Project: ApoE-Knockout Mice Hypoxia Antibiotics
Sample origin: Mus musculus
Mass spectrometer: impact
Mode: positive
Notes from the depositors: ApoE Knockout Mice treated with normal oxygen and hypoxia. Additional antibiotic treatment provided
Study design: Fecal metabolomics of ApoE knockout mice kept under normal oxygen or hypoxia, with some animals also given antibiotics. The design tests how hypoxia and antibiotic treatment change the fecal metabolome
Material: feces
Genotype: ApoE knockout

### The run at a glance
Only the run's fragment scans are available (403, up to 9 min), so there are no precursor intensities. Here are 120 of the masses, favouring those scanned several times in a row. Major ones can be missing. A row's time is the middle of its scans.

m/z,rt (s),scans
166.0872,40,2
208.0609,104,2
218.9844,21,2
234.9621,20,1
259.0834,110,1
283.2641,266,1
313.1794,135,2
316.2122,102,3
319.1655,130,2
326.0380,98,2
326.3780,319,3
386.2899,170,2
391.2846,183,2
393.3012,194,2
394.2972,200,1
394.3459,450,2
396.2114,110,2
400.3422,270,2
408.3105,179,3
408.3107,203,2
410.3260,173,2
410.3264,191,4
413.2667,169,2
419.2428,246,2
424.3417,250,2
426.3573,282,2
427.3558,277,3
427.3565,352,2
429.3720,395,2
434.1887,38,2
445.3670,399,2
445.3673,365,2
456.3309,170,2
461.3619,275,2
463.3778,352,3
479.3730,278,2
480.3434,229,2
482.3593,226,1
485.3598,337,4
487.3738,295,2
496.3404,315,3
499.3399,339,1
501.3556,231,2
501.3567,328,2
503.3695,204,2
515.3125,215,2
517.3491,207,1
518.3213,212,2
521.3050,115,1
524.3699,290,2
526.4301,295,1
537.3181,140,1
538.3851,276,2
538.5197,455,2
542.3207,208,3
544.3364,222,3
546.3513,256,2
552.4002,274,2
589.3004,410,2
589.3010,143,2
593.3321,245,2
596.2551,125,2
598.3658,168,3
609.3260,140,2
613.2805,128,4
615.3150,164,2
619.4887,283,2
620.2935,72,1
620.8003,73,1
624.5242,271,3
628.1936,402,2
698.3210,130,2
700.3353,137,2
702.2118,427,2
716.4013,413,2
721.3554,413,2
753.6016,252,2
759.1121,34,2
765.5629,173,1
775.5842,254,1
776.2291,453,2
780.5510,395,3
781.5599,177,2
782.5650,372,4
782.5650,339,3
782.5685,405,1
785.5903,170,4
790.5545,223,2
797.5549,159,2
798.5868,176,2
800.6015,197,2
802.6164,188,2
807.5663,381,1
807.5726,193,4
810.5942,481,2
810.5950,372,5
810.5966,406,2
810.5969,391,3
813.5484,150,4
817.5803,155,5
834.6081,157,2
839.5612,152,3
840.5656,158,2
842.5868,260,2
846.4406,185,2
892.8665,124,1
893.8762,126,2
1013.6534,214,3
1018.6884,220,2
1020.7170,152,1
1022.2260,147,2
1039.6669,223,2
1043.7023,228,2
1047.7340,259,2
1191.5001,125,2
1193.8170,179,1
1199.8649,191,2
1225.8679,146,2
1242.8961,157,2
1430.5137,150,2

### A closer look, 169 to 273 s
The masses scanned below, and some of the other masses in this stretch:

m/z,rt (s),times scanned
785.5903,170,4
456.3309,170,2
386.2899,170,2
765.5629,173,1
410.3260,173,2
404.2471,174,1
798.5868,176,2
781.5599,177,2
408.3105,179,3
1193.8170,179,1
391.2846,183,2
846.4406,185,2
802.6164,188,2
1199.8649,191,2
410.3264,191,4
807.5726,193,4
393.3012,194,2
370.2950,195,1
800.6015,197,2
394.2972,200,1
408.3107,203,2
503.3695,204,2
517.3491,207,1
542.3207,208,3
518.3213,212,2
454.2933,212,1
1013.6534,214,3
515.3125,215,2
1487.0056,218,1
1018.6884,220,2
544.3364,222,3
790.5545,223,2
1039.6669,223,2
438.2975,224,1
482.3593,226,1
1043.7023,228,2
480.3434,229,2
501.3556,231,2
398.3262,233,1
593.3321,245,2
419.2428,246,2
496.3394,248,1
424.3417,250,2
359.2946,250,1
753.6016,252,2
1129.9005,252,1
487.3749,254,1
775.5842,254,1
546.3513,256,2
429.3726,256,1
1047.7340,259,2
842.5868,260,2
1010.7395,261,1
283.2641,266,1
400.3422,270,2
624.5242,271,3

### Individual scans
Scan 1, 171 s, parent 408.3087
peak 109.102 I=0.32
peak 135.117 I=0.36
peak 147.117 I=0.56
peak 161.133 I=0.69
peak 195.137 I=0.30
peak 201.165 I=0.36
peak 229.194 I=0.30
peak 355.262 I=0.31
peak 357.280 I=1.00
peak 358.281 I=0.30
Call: Ion formula probably C24H42NO4+. Confidence 0.73.
Peak formulas, by exact mass: m/z 109.102 C8H13+; m/z 135.117 C10H15+; m/z 147.117 C11H15+; m/z 161.133 C12H17+; m/z 195.137 C12H19O2+; m/z 201.165 C15H21+; m/z 229.194 C17H25+; m/z 355.262 C24H35O2+ (2 H2O + NH3 lost)
Structure candidates for C24H41NO4 [M+H]+, most likely first: 0.09 CC(CCC(=O)O)C1CCC2C3C(O)CC4CC(ON)CCC4(C)C3CCC12C; 0.04 CC(CCC(=O)O)C1CCC2C3C(O)CC4CC(NO)CCC4(C)C3CCC12C (in silico); 0.87 not listed

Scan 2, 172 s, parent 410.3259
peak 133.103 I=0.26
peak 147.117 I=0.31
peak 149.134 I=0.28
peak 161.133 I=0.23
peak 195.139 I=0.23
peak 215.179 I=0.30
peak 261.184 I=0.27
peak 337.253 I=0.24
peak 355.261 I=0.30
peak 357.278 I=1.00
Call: Likely Deoxycholic acid, CC(CCC(=O)O)C1CCC2C3CCC4CC(O)CCC4(C)C3CC(O)C12C or a close isomer (C24H40O4, [M+NH4]+). Confidence 0.84. Class: Steroids and steroid derivatives.
Peak formulas, by exact mass: m/z 133.103 C10H13+; m/z 147.117 C11H15+; m/z 161.133 C12H17+; m/z 195.139 C12H19O2+; m/z 215.179 C16H23+; m/z 357.278 C24H37O2+ (2 H2O + NH3 lost)
Structure candidates for C24H40O4 [M+NH4]+, most likely first: 0.28 Deoxycholic acid, CC(CCC(=O)O)C1CCC2C3CCC4CC(O)CCC4(C)C3CC(O)C12C; 0.12 Hyodeoxycholic acid, CC(CCC(=O)O)C1CCC2C3CC(O)C4CC(O)CCC4(C)C3CCC12C; 0.08 ChenoDeoxyCholic acid, CC(CCC(=O)O)C1CCC2C3C(O)CC4CC(O)CCC4(C)C3CCC12C; 0.07 3beta,4beta-Dihydroxy-5beta-cholan-24-oic acid, CC(CCC(=O)O)C1CCC2C3CCC4C(O)C(O)CCC4(C)C3CCC12C; 0.05 CC(CCC(=O)O)C1CCC2C3CCC4CCC(O)C(O)C4(C)C3CCC12C; 0.40 not listed

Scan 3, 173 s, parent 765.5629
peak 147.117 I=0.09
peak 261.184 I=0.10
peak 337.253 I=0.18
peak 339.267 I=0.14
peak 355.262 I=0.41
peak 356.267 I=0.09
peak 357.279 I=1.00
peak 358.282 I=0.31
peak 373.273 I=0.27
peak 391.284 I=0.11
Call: Ion formula probably C48H77O7+. Confidence 0.76.
Peak formulas, by exact mass: m/z 147.117 C11H15+; m/z 261.184 C17H25O2+; m/z 337.253 C24H33O+; m/z 339.267 C24H35O+; m/z 355.262 C24H35O2+; m/z 357.279 C24H37O2+; m/z 373.273 C24H37O3+; m/z 391.284 C24H39O4+

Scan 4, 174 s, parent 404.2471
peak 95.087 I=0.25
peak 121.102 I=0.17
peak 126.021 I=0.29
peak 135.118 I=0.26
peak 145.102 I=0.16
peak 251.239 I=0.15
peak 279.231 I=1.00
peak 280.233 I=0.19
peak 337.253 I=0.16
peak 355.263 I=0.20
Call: Ion formula probably C20H38NO5S+. Confidence 0.70.
Peak formulas, by exact mass: m/z 95.087 C7H11+; m/z 121.102 C9H13+; m/z 126.021 C2H8NO3S+; m/z 135.118 C10H15+; m/z 145.102 C11H13+; m/z 251.239 C17H31O+; m/z 279.231 C18H31O2+

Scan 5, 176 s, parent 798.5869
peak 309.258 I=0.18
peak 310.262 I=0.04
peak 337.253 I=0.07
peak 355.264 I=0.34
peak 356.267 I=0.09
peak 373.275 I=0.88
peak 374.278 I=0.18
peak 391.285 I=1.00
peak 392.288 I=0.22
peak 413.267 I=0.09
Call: Composition C48H80NO8+; not identified further. Another ion of the same compound would help confirm this. Confidence 0.92.
Peak formulas, by exact mass: m/z 309.258 C23H33+; m/z 337.253 C24H33O+; m/z 355.264 C24H35O2+; m/z 373.275 C24H37O3+; m/z 391.285 C24H39O4+; m/z 413.267 C26H37O4+

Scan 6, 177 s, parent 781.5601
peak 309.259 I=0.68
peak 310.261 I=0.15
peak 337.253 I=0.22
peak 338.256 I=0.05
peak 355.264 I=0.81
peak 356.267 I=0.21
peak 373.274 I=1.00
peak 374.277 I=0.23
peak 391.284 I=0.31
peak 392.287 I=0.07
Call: Composition C48H77O8+; not identified further. Confidence 1.00. Class: Steroids and steroid derivatives.
Peak formulas, by exact mass: m/z 309.259 C23H33+; m/z 337.253 C24H33O+; m/z 355.264 C24H35O2+; m/z 373.274 C24H37O3+; m/z 391.284 C24H39O4+

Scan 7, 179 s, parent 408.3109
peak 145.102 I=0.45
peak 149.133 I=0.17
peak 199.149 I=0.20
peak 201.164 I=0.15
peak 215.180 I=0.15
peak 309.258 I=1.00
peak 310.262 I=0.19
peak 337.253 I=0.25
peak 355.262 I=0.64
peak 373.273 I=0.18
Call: [M+NH4]+ of C24H38O4. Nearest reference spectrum 12-Ketolithocholic acid, CC(CCC(=O)O)C1CCC2C3CCC4CC(O)CCC4(C)C3CC(=O)C12C; the fit is partial, so an isomer is as likely.
Peak formulas, by exact mass: m/z 145.102 C11H13+; m/z 149.133 C11H17+; m/z 199.149 C15H19+; m/z 201.164 C15H21+; m/z 215.180 C16H23+; m/z 309.258 C23H33+; m/z 337.253 C24H33O+; m/z 355.262 C24H35O2+ (2 H2O + NH3 lost); m/z 373.273 C24H37O3+ (H2O + NH3 lost)

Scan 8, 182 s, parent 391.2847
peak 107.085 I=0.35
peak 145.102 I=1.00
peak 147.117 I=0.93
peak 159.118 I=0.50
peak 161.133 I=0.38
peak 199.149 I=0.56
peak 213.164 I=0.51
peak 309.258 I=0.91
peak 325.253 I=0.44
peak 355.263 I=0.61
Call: Appears at about the same time as scan 7, and the two masses fit one molecule, C24H38O4, as [M+NH4]+ there and [M+H]+ here. Level 3: C24H38O4 | [M+H]+ | 12-Ketolithocholic acid or isomer | C1CC2C(CC(=O)C3(C)C(C(C)CCC(=O)O)CCC23)C2(C)CCC(O)CC12.
Peak formulas, by exact mass: m/z 107.085 C8H11+; m/z 145.102 C11H13+; m/z 147.117 C11H15+; m/z 159.118 C12H15+; m/z 161.133 C12H17+; m/z 199.149 C15H19+; m/z 213.164 C16H21+; m/z 309.258 C23H33+; m/z 355.263 C24H35O2+ (2 H2O lost)

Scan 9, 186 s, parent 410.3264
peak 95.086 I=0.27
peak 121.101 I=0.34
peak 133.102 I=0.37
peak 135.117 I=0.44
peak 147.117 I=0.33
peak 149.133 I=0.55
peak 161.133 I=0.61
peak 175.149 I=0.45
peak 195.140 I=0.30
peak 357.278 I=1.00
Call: Composition C24H44NO4+; not identified further. Confidence 1.00. Class: Steroids and steroid derivatives.
Peak formulas, by exact mass: m/z 95.086 C7H11+; m/z 121.101 C9H13+; m/z 133.102 C10H13+; m/z 135.117 C10H15+; m/z 147.117 C11H15+; m/z 149.133 C11H17+; m/z 161.133 C12H17+; m/z 175.149 C13H19+; m/z 195.140 C12H19O2+; m/z 357.278 C24H37O2+ (2 H2O + NH3 lost)

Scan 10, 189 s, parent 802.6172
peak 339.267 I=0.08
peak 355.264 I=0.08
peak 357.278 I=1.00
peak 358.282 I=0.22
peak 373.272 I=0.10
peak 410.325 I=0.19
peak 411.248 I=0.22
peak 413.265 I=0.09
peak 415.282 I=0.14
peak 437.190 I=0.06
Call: Composition C48H84NO8+; not identified further. Another ion of the same compound would help confirm this. Confidence 0.98.
Peak formulas, by exact mass: m/z 339.267 C24H35O+; m/z 355.264 C24H35O2+; m/z 357.278 C24H37O2+; m/z 373.272 C24H37O3+; m/z 410.325 C24H44NO4+; m/z 415.282 C26H39O4+

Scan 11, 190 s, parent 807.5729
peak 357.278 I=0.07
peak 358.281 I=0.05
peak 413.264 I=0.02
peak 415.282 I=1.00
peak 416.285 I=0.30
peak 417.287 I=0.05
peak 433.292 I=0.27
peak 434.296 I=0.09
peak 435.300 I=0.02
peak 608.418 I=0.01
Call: Composition C48H80NaO8+; not identified further. Confidence 1.00.

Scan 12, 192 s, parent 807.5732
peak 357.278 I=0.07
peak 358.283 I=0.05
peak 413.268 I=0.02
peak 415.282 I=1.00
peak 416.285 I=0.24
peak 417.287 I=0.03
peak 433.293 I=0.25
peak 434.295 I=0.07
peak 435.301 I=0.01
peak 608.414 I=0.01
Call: Composition C48H80NaO8+; not identified further. Confidence 0.97.

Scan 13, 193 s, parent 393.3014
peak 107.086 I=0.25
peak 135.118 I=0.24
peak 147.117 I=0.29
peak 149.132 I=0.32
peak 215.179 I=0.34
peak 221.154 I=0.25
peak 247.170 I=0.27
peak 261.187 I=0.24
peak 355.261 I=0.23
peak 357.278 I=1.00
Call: Tentatively Deoxycholic acid, CC(CCC(=O)O)C1CCC2C3CCC4CC(O)CCC4(C)C3CC(O)C12C or a related isomer (C24H40O4, [M+H]+). Confidence 0.69. Class: Steroids and steroid derivatives.
Peak formulas, by exact mass: m/z 107.086 C8H11+; m/z 135.118 C10H15+; m/z 147.117 C11H15+; m/z 149.132 C11H17+; m/z 215.179 C16H23+; m/z 221.154 C14H21O2+; m/z 247.170 C16H23O2+; m/z 261.187 C17H25O2+; m/z 357.278 C24H37O2+ (2 H2O lost)
Structure candidates for C24H40O4 [M+H]+, most likely first: 0.37 Deoxycholic acid, CC(CCC(=O)O)C1CCC2C3CCC4CC(O)CCC4(C)C3CC(O)C12C; 0.11 Hyodeoxycholic acid, CC(CCC(=O)O)C1CCC2C3CC(O)C4CC(O)CCC4(C)C3CCC12C; 0.11 ChenoDeoxyCholic acid, CC(CCC(=O)O)C1CCC2C3C(O)CC4CC(O)CCC4(C)C3CCC12C; 0.04 CC(CCC(=O)O)C1CCC2C3CCC4CC(O)CCC4(C)C3C(O)CC12C; 0.37 not listed

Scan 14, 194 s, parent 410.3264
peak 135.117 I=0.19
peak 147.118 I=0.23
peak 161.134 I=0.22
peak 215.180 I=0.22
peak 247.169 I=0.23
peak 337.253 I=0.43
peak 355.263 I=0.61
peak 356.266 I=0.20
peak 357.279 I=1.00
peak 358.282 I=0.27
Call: Comes out with scan 13, and the two masses fit one molecule, C24H40O4, as [M+H]+ there and [M+NH4]+ here. Deoxycholic acid, CC(CCC(=O)O)C1CCC2C3CCC4CC(O)CCC4(C)C3CC(O)C12C or a close isomer (C24H40O4, [M+NH4]+). Confidence 0.90.
Peak formulas, by exact mass: m/z 135.117 C10H15+; m/z 147.118 C11H15+; m/z 161.134 C12H17+; m/z 215.180 C16H23+; m/z 357.279 C24H37O2+ (2 H2O + NH3 lost)
Structure candidates for C24H40O4 [M+NH4]+, most likely first: 0.15 Deoxycholic acid, CC(CCC(=O)O)C1CCC2C3CCC4CC(O)CCC4(C)C3CC(O)C12C; 0.11 Hyodeoxycholic acid, CC(CCC(=O)O)C1CCC2C3CC(O)C4CC(O)CCC4(C)C3CCC12C; 0.07 ChenoDeoxyCholic acid, CC(CCC(=O)O)C1CCC2C3C(O)CC4CC(O)CCC4(C)C3CCC12C; 0.06 CC1CCC2(C)C(C1)CC(O)C1C3CCC(C(C)CCC(=O)O)C3C(O)CC12; 0.04 CC(CCC(=O)O)C1CCC2C3CCC4CC(O)CCC4(C)C3C(O)CC12C; 0.57 not listed

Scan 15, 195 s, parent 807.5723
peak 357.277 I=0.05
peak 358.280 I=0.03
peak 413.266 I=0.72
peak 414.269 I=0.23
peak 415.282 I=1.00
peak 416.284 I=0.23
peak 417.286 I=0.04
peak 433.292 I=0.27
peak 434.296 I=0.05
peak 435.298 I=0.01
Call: Elutes with scan 14, and together they fit one molecule, C24H40O4, as [M+NH4]+ there and [2M+Na]+ here. The ion is then C48H80NaO8+.

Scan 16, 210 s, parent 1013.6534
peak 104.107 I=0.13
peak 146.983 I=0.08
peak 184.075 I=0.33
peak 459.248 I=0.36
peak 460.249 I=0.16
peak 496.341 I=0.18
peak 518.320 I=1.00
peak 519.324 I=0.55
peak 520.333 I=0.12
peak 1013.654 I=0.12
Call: Composition C48H100N2NaO14P2+; not identified further. Confidence 0.99.
Peak formulas, by exact mass: m/z 104.107 C5H14NO+; m/z 1013.654 C48H100N2NaO14P2+ (precursor)

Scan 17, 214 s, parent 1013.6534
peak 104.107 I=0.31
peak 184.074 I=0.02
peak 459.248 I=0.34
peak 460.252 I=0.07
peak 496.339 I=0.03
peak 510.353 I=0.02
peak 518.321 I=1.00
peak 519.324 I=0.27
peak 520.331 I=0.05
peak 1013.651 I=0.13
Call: Composition C48H100N2NaO14P2+; not identified further. Confidence 0.99.
Peak formulas, by exact mass: m/z 104.107 C5H14NO+

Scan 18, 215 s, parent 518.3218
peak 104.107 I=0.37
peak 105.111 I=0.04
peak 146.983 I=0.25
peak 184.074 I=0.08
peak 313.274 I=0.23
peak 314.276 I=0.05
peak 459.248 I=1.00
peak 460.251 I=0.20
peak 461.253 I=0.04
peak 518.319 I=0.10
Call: Level 3: C24H50NO7P | [M+Na]+ | LPC 16:0 or isomer. The spectrum gives chain length, not branching or attachment site.
Peak formulas, by exact mass: m/z 104.107 C5H14NO+; m/z 146.983 C2H5NaO4P+; m/z 313.274 C19H37O3+; m/z 459.248 C21H41NaO7P+ (C3H9N lost); m/z 518.319 C24H50NNaO7P+ (precursor)

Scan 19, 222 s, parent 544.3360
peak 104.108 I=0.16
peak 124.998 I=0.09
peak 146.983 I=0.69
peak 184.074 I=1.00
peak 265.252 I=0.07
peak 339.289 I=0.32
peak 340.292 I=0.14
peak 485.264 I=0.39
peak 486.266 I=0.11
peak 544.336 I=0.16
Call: Composition C26H52NNaO7P+; not identified further. Confidence 0.95. Class: Glycerophospholipids.
Peak formulas, by exact mass: m/z 104.108 C5H14NO+; m/z 146.983 C2H5NaO4P+; m/z 485.264 C23H43NaO7P+ (C3H9N lost); m/z 544.336 C26H52NNaO7P+ (precursor)

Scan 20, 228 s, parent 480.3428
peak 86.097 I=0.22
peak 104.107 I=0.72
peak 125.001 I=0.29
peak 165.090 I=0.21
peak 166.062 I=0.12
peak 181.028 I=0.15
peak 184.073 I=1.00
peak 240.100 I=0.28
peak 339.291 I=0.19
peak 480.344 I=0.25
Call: Level 3: C24H50NO6P | [M+H]+ | LPC O-16:1 or isomer. The chain is known only by its carbons and double bonds.
Peak formulas, by exact mass: m/z 86.097 C5H12N+; m/z 104.107 C5H14NO+; m/z 125.001 C2H6O4P+; m/z 166.062 C5H13NO3P+; m/z 184.073 C5H15NO4P+; m/z 240.100 C8H19NO5P+; m/z 339.291 C21H39O3+; m/z 480.344 C24H51NO6P+ (precursor)

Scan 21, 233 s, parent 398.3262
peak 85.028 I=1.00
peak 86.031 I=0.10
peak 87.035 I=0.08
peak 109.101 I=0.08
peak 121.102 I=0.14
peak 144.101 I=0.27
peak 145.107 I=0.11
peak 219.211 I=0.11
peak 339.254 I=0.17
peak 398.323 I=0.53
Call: CAR 16:1, C23H43NO4, [M+H]+; acylcarnitine by its class-specific fragments. Double-bond position and branching are not determined.
Peak formulas, by exact mass: m/z 85.028 C4H5O2+; m/z 109.101 C8H13+; m/z 121.102 C9H13+; m/z 144.101 C7H14NO2+; m/z 219.211 C16H27+; m/z 339.254 C20H35O4+ (C3H9N lost); m/z 398.323 C23H44NO4+ (precursor)

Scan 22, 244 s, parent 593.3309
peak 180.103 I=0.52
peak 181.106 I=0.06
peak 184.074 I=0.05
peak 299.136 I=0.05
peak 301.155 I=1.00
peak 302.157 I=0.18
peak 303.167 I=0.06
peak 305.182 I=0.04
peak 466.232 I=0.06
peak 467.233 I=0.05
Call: C33H45N4O6+; most likely C33H44N4O6 as [M+H]+. No structure assigned. Confidence 0.96.
Peak formulas, by exact mass: m/z 180.103 C10H14NO2+; m/z 299.136 C12H19N4O5+; m/z 301.155 C17H21N2O3+; m/z 303.167 C12H23N4O5+; m/z 466.232 C26H32N3O5+
Structure candidates for C33H44N4O6 [M+H]+, most likely first: 0.45 Urobilinogen, CCC1=C(C)C(Cc2[nH]c(Cc3[nH]c(CC4NC(=O)C(C)=C4CC)c(C)c3CCC(=O)O)c(CCC(=O)O)c2C)NC1=O; 0.55 not listed

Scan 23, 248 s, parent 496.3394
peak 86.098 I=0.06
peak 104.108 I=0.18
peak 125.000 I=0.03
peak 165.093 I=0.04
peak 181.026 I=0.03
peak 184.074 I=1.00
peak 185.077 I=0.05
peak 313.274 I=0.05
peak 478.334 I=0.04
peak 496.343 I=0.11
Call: [M+H]+ of LPC 16:0, C24H50NO7P (rule-based lipid annotation). Branching and the place of the chain on the backbone are not determined.
Peak formulas, by exact mass: m/z 86.098 C5H12N+; m/z 104.108 C5H14NO+; m/z 184.074 C5H15NO4P+; m/z 313.274 C19H37O3+; m/z 478.334 C24H49NO6P+ (H2O lost); m/z 496.343 C24H51NO7P+ (precursor)

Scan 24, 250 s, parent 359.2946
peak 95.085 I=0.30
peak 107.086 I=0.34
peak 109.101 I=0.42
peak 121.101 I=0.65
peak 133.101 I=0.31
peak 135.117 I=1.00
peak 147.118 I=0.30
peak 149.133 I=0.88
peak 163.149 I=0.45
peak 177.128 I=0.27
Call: Composition C24H39O2+; not identified further. Confidence 1.00.
Peak formulas, by exact mass: m/z 95.085 C7H11+; m/z 107.086 C8H11+; m/z 109.101 C8H13+; m/z 121.101 C9H13+; m/z 133.101 C10H13+; m/z 135.117 C10H15+; m/z 147.118 C11H15+; m/z 149.133 C11H17+; m/z 163.149 C12H19+; m/z 177.128 C12H17O+

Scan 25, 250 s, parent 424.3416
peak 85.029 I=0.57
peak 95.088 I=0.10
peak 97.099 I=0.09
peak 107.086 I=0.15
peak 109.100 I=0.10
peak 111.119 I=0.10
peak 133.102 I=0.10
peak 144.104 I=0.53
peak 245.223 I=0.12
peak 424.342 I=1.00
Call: Composition C25H46NO4+; not identified further. Confidence 0.91.
Peak formulas, by exact mass: m/z 85.029 C4H5O2+; m/z 107.086 C8H11+; m/z 133.102 C10H13+; m/z 144.104 C7H14NO2+; m/z 424.342 C25H46NO4+ (precursor)

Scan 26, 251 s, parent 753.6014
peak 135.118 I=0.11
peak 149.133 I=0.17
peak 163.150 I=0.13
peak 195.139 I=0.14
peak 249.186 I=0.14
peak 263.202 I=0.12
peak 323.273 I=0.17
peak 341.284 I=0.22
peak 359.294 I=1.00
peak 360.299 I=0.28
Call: Composition C48H81O6+; not identified further. Confidence 1.00. Class: Steroids and steroid derivatives.
Peak formulas, by exact mass: m/z 135.118 C10H15+; m/z 149.133 C11H17+; m/z 163.150 C12H19+; m/z 195.139 C12H19O2+; m/z 249.186 C16H25O2+; m/z 263.202 C17H27O2+; m/z 323.273 C24H35+; m/z 341.284 C24H37O+; m/z 359.294 C24H39O2+

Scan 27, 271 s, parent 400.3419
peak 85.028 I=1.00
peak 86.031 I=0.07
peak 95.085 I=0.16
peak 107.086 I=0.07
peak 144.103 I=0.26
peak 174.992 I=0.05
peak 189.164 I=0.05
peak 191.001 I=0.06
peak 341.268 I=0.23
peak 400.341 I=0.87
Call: acylcarnitine; CAR 16:0; C23H45NO4; [M+H]+. The spectrum gives chain length, not branching or attachment site.
Peak formulas, by exact mass: m/z 85.028 C4H5O2+; m/z 95.085 C7H11+; m/z 107.086 C8H11+; m/z 144.103 C7H14NO2+; m/z 189.164 C14H21+; m/z 341.268 C20H37O4+ (C3H9N lost); m/z 400.341 C23H46NO4+ (precursor)

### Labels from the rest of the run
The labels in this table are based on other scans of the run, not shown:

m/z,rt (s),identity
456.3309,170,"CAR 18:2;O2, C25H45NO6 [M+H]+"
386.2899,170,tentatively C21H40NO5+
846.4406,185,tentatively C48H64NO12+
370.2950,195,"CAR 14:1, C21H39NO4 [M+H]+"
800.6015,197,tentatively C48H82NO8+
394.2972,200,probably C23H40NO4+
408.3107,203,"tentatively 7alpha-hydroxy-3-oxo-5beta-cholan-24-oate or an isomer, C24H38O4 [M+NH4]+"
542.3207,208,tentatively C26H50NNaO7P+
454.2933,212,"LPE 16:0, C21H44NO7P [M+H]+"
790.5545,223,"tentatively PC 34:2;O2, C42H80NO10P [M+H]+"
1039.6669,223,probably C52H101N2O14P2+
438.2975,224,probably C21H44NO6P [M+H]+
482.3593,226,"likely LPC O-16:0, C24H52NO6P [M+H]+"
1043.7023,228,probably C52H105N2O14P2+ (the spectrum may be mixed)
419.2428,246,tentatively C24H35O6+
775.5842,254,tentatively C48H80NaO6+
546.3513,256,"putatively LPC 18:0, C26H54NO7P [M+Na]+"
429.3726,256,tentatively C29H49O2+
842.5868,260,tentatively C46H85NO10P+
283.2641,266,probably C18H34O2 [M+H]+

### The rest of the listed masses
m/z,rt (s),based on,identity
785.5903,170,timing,probably [2M+H]+ of the molecule that gives 410.3260 (likely Deoxycholic acid or an isomer)
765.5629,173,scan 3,tentatively C48H77O7+
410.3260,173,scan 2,"likely Deoxycholic acid or an isomer, C24H40O4 [M+NH4]+"
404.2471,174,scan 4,tentatively C20H38NO5S+
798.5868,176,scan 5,probably C48H80NO8+
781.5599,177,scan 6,C48H77O8+
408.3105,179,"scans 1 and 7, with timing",probably [M+NH4]+ of the molecule that gives 391.2846 (tentatively 12-Ketolithocholic acid or an isomer)
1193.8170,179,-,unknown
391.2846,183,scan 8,"tentatively 12-Ketolithocholic acid or an isomer, C24H38O4 [M+H]+"
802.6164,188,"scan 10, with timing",probably [2M+NH4]+ of the molecule that gives 410.3264 (Deoxycholic acid or an isomer)
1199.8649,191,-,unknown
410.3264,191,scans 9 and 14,"Deoxycholic acid or an isomer, C24H40O4 [M+NH4]+"
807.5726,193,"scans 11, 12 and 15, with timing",probably [2M+Na]+ of the molecule that gives 410.3264 (Deoxycholic acid or an isomer)
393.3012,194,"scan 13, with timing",probably [M+H]+ of the molecule that gives 410.3264 (Deoxycholic acid or an isomer)
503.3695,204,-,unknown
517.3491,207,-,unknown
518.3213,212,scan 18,"tentatively LPC 16:0 or an isomer, C24H50NO7P [M+Na]+"
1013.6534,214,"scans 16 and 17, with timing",probably [2M+Na]+ of the molecule that gives 518.3213 (tentatively LPC 16:0 or an isomer)
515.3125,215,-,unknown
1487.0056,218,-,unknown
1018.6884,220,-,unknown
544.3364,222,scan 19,C26H52NNaO7P+
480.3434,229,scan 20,"tentatively LPC O-16:1 or an isomer, C24H50NO6P [M+H]+"
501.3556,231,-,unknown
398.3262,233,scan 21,"CAR 16:1, C23H43NO4 [M+H]+"
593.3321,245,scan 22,probably C33H44N4O6 [M+H]+
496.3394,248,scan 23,"LPC 16:0, C24H50NO7P [M+H]+"
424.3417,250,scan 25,C25H46NO4+
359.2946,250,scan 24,C24H39O2+
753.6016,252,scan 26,C48H81O6+
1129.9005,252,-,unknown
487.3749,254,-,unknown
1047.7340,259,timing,probably [2M+H]+ of the molecule that gives 546.3513 (putatively LPC 18:0)
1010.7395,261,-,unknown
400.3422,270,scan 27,"CAR 16:0, C23H45NO4 [M+H]+"
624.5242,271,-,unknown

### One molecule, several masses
- At 173 s, 2 masses probably come from one molecule, likely Deoxycholic acid or an isomer (C24H40O4): 410.3260 [M+NH4]+ and 785.5903 [2M+H]+.
- At 183 s, 2 masses probably come from one molecule, tentatively 12-Ketolithocholic acid or an isomer (C24H38O4): 391.2846 [M+H]+ and 408.3105 [M+NH4]+.
- At 191 s, 4 masses probably come from one molecule, Deoxycholic acid or an isomer (C24H40O4): 410.3264 [M+NH4]+, 393.3012 [M+H]+, 807.5726 [2M+Na]+ and 802.6164 [2M+NH4]+.
- At 212 s, 2 masses probably come from one molecule, tentatively LPC 16:0 or an isomer (C24H50NO7P): 518.3213 [M+Na]+ and 1013.6534 [2M+Na]+.
- At 256 s, 2 masses probably come from one molecule, putatively LPC 18:0 (C26H54NO7P): 546.3513 [M+Na]+ and 1047.7340 [2M+H]+.